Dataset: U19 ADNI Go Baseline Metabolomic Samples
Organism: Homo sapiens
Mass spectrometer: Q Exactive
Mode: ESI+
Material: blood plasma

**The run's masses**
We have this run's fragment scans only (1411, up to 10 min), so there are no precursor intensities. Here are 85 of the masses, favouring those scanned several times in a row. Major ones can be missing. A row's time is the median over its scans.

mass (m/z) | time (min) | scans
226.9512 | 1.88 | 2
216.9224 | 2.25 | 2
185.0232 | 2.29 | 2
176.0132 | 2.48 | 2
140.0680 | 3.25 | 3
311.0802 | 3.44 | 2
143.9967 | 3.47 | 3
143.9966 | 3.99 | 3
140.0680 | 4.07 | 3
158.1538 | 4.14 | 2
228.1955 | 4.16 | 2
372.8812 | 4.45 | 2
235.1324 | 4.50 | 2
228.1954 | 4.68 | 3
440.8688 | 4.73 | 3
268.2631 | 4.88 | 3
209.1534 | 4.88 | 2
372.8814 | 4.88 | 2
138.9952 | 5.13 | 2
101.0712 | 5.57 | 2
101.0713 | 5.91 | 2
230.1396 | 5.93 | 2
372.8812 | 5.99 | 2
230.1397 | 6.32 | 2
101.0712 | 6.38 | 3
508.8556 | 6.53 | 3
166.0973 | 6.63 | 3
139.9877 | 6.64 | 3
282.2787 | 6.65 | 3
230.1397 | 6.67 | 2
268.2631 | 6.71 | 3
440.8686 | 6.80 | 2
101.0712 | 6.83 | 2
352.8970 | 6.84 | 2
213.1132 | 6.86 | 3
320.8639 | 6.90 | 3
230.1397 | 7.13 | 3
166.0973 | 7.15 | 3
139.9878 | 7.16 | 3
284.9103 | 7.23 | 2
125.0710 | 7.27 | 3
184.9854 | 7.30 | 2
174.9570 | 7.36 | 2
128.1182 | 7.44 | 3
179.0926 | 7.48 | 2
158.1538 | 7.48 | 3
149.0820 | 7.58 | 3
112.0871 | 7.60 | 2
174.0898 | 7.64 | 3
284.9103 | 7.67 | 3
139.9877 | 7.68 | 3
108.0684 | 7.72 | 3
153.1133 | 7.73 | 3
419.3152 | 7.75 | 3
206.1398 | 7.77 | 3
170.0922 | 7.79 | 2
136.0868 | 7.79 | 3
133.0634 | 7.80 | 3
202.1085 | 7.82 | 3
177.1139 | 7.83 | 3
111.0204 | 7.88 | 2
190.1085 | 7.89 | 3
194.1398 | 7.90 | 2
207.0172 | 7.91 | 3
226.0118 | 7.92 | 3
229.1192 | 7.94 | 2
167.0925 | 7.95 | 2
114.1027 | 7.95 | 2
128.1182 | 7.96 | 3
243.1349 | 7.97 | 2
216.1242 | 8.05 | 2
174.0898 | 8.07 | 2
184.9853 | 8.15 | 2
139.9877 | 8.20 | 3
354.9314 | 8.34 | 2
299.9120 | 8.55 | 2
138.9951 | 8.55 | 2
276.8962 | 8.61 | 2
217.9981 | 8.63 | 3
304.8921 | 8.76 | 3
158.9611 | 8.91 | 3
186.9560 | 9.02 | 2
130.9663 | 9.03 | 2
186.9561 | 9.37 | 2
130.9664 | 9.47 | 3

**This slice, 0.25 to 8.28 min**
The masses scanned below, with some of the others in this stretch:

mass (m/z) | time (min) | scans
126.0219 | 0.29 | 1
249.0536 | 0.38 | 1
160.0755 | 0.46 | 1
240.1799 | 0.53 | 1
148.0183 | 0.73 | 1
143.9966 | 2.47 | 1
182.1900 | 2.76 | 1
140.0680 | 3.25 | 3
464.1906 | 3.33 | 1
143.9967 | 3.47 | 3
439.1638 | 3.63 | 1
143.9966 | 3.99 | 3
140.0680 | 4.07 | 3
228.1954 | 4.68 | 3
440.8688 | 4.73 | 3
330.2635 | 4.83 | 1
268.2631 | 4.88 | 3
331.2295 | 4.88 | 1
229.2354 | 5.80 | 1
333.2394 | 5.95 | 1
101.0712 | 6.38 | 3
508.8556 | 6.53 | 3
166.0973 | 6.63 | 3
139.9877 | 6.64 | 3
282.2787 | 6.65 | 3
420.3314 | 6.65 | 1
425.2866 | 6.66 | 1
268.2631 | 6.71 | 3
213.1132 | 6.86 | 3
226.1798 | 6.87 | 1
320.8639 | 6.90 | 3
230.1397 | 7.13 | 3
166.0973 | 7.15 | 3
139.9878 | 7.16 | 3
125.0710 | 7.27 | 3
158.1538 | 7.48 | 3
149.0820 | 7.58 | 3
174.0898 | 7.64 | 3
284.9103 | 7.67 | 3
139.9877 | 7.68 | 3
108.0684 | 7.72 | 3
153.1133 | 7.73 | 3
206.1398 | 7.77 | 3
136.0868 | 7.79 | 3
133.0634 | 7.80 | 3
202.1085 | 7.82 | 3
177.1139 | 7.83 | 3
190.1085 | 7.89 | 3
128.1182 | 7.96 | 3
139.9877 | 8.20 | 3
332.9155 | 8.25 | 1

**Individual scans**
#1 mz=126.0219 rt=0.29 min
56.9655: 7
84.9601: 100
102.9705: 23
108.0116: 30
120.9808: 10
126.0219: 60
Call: Precursor loses H2O to 108.0116. Ion formula C2H8NO3S+; adduct and structure open. Much of the strong signal is not assigned to this ion.

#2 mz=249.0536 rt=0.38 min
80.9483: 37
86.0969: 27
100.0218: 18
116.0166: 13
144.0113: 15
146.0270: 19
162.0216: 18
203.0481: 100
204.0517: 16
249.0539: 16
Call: Precursor loses CH2O2 to 203.0481. Ion C8H13N2O5S+, likely [M+H]+ of C8H12N2O5S; structure open. Likely class: Carboxylic acids and derivatives.
Ranked candidates for C8H12N2O5S [M+H]+: 0.17 CC1(C(=O)O)NC(C(=O)NCC(=O)O)CS1 (in silico) | 0.03 O=C(O)CNC(=O)C1CSCC(C(=O)O)N1 (in silico) | 0.80 something else

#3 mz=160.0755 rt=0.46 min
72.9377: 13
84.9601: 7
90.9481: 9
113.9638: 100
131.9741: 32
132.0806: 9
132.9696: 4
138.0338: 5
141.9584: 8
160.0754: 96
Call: Ion formula C10H10NO+; adduct and structure open. This scan alone may not settle the call. Much of the strong signal is not assigned to this ion.

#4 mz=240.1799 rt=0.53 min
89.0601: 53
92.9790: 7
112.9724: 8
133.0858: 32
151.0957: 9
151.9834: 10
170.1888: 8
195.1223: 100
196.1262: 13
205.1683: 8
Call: Precursor loses C2H7N to 195.1223. Ion C10H26NO5+, likely [M+NH4]+ of C10H22O5; structure open. Likely class: Organooxygen compounds. This scan alone may not settle the call.
Ranked candidates for C10H22O5 [M+NH4]+: 0.46 3,6,9,12-Tetraoxatetradecan-1-ol, CCOCCOCCOCCOCCO | 0.54 something else

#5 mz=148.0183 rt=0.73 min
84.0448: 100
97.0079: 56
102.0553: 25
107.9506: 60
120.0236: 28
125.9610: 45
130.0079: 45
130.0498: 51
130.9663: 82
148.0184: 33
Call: Likely iron adduct ion: FeC4H12O2+. This scan alone may not settle the call.

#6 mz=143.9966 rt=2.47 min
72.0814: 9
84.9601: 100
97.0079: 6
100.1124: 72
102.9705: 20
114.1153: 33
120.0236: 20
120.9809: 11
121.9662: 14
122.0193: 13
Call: Reads as inorganic or metal-containing ion. This scan alone may not settle the call.

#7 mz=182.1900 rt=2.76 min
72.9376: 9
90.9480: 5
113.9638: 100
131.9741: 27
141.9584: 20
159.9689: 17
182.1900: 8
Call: Ion formula C12H24N+; adduct and structure open. Much of the strong signal is not assigned to this ion.

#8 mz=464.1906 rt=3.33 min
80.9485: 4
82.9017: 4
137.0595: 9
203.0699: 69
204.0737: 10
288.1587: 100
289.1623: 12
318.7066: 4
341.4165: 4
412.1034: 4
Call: Precursor loses C6H8O6 to 288.1587. Ion C23H30NO9+, likely [M+H]+ of C23H29NO9; structure open. Likely class: Organooxygen compounds. This scan alone may not settle the call.
Ranked candidates for C23H29NO9 [M+H]+: 0.19 COc1cc(C=CC=CC(=O)N2CCCCC2)ccc1OC1OC(C(=O)O)C(O)C(O)C1O (in silico) | 0.03 COc1ccc(C=CC=CC(=O)N2CCCCC2)cc1OC1OC(C(=O)O)C(O)C(O)C1O (in silico) | 0.78 something else

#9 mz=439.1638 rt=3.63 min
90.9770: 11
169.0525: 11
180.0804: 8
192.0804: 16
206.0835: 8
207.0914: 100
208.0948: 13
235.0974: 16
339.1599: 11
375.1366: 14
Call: [M+H]+ of C22H23ClN6O2; a weak lead is CC(O)CCc1nc(Cl)c(CO)n1Cc1ccc(-c2ccccc2-c2nn[nH]n2)cc1 or something close to it.
Ranked candidates for C22H23ClN6O2 [M+H]+: 0.41 CC(O)CCc1nc(Cl)c(CO)n1Cc1ccc(-c2ccccc2-c2nn[nH]n2)cc1 | 0.06 CCCC(O)c1nc(Cl)c(CO)n1Cc1ccc(-c2ccccc2-c2nn[nH]n2)cc1 | 0.53 something else

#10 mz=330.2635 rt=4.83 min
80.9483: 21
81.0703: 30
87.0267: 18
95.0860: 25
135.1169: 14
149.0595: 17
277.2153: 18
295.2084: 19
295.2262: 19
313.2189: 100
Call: Precursor loses H2O + NH3 to 295.2262. Ion formula C18H36NO4+; adduct and structure open. Much of the strong signal is not assigned to this ion.

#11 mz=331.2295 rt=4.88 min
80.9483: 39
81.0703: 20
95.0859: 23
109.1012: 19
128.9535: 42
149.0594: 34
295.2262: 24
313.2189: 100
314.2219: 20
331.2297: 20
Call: Precursor loses H2O to 313.2189. Fragments with one fitting formula: 109.1012 C8H13+, 95.0859 C7H11+, 81.0703 C6H9+.

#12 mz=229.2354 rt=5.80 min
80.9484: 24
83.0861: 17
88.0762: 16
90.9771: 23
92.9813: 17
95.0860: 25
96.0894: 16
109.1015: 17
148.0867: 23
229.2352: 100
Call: Ion formula probably C14H30NO+. The selected precursor is its M+1 isotope peak.

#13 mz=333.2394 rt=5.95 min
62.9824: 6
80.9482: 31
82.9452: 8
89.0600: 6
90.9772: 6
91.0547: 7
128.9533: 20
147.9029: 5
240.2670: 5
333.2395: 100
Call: Ion formula C19H34NaO3+; adduct and structure open. This ion alone may not settle the call.

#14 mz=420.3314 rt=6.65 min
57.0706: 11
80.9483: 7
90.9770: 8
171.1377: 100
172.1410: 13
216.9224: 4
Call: Likely Triethylene glycol bis(2-ethylhexanoate), CCCCC(CC)C(=O)OCCOCCOCCOC(=O)C(CC)CCCC (C22H42O6, [M+NH4]+).
Ranked candidates for C22H42O6 [M+NH4]+: 0.85 Triethylene glycol bis(2-ethylhexanoate), CCCCC(CC)C(=O)OCCOCCOCCOC(=O)C(CC)CCCC | 0.15 something else

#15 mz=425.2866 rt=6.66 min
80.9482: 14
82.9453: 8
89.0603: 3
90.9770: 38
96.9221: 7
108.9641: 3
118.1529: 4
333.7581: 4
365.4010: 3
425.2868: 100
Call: Elutes with scan 14, and together they fit one molecule, C22H42O6, as [M+NH4]+ there and [M+Na]+ here. So this ion is probably C22H42NaO6+.

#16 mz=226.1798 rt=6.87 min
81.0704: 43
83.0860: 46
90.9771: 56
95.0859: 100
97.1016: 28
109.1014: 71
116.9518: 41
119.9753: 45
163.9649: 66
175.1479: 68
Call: Ion formula probably C13H24NO2+.

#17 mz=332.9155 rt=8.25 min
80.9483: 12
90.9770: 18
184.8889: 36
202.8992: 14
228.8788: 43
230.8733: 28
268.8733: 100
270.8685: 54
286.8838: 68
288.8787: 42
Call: Reads as inorganic or metal-containing ion.

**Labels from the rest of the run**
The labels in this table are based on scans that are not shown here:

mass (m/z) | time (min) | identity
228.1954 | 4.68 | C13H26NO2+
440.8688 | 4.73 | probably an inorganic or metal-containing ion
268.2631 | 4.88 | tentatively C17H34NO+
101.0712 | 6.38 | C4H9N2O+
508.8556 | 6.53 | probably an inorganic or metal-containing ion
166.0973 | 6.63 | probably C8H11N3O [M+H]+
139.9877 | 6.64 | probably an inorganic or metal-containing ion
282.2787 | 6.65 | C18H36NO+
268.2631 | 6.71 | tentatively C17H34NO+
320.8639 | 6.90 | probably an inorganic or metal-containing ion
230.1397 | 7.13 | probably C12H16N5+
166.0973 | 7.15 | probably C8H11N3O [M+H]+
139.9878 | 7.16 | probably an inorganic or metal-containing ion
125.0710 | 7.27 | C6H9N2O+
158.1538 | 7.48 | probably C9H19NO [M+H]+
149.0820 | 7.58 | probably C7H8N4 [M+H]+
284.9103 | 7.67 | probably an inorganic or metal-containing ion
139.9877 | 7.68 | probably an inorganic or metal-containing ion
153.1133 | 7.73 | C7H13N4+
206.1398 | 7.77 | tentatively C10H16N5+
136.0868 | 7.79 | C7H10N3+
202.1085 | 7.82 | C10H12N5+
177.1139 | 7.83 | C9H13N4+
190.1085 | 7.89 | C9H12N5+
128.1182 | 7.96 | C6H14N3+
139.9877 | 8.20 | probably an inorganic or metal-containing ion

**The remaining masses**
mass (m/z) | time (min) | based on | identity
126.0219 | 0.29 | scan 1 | probably C2H8NO3S+ (the spectrum may be mixed)
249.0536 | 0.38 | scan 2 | probably C8H12N2O5S [M+H]+
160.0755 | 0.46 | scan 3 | probably C10H10NO+ (the spectrum may be mixed)
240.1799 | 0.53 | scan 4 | probably C10H22O5 [M+NH4]+
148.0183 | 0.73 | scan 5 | probably an iron adduct ion
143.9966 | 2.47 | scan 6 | probably an inorganic or metal-containing ion
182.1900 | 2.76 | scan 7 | probably C12H24N+ (the spectrum may be mixed)
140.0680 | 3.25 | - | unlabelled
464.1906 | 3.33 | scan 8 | probably C23H29NO9 [M+H]+
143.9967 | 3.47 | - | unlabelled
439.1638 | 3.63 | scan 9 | tentatively CC(O)CCc1nc(Cl)c(CO)n1Cc1ccc(-c2ccccc2-c2nn[nH]n2)cc1 or an isomer, C22H23ClN6O2 [M+H]+
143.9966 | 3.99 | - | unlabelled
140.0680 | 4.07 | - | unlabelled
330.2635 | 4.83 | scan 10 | probably C18H36NO4+ (the spectrum may be mixed)
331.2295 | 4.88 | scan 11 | unlabelled
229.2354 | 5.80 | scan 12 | perhaps an isotope peak of C14H30NO+
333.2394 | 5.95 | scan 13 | probably C19H34NaO3+
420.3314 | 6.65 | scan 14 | likely Triethylene glycol bis(2-ethylhexanoate), C22H42O6 [M+NH4]+, usually a lab contaminant
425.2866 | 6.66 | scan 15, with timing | probably [M+Na]+ of the molecule that gives 420.3314 (likely Triethylene glycol bis(2-ethylhexanoate)), usually a lab contaminant
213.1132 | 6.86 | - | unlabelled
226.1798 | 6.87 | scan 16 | tentatively C13H24NO2+
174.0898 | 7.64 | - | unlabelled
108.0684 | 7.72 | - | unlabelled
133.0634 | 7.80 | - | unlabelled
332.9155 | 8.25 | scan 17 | probably an inorganic or metal-containing ion

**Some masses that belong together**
- At 6.65 min, 2 masses probably come from one molecule, likely Triethylene glycol bis(2-ethylhexanoate) (C22H42O6), usually a lab contaminant: 420.3314 [M+NH4]+ and 425.2866 [M+Na]+.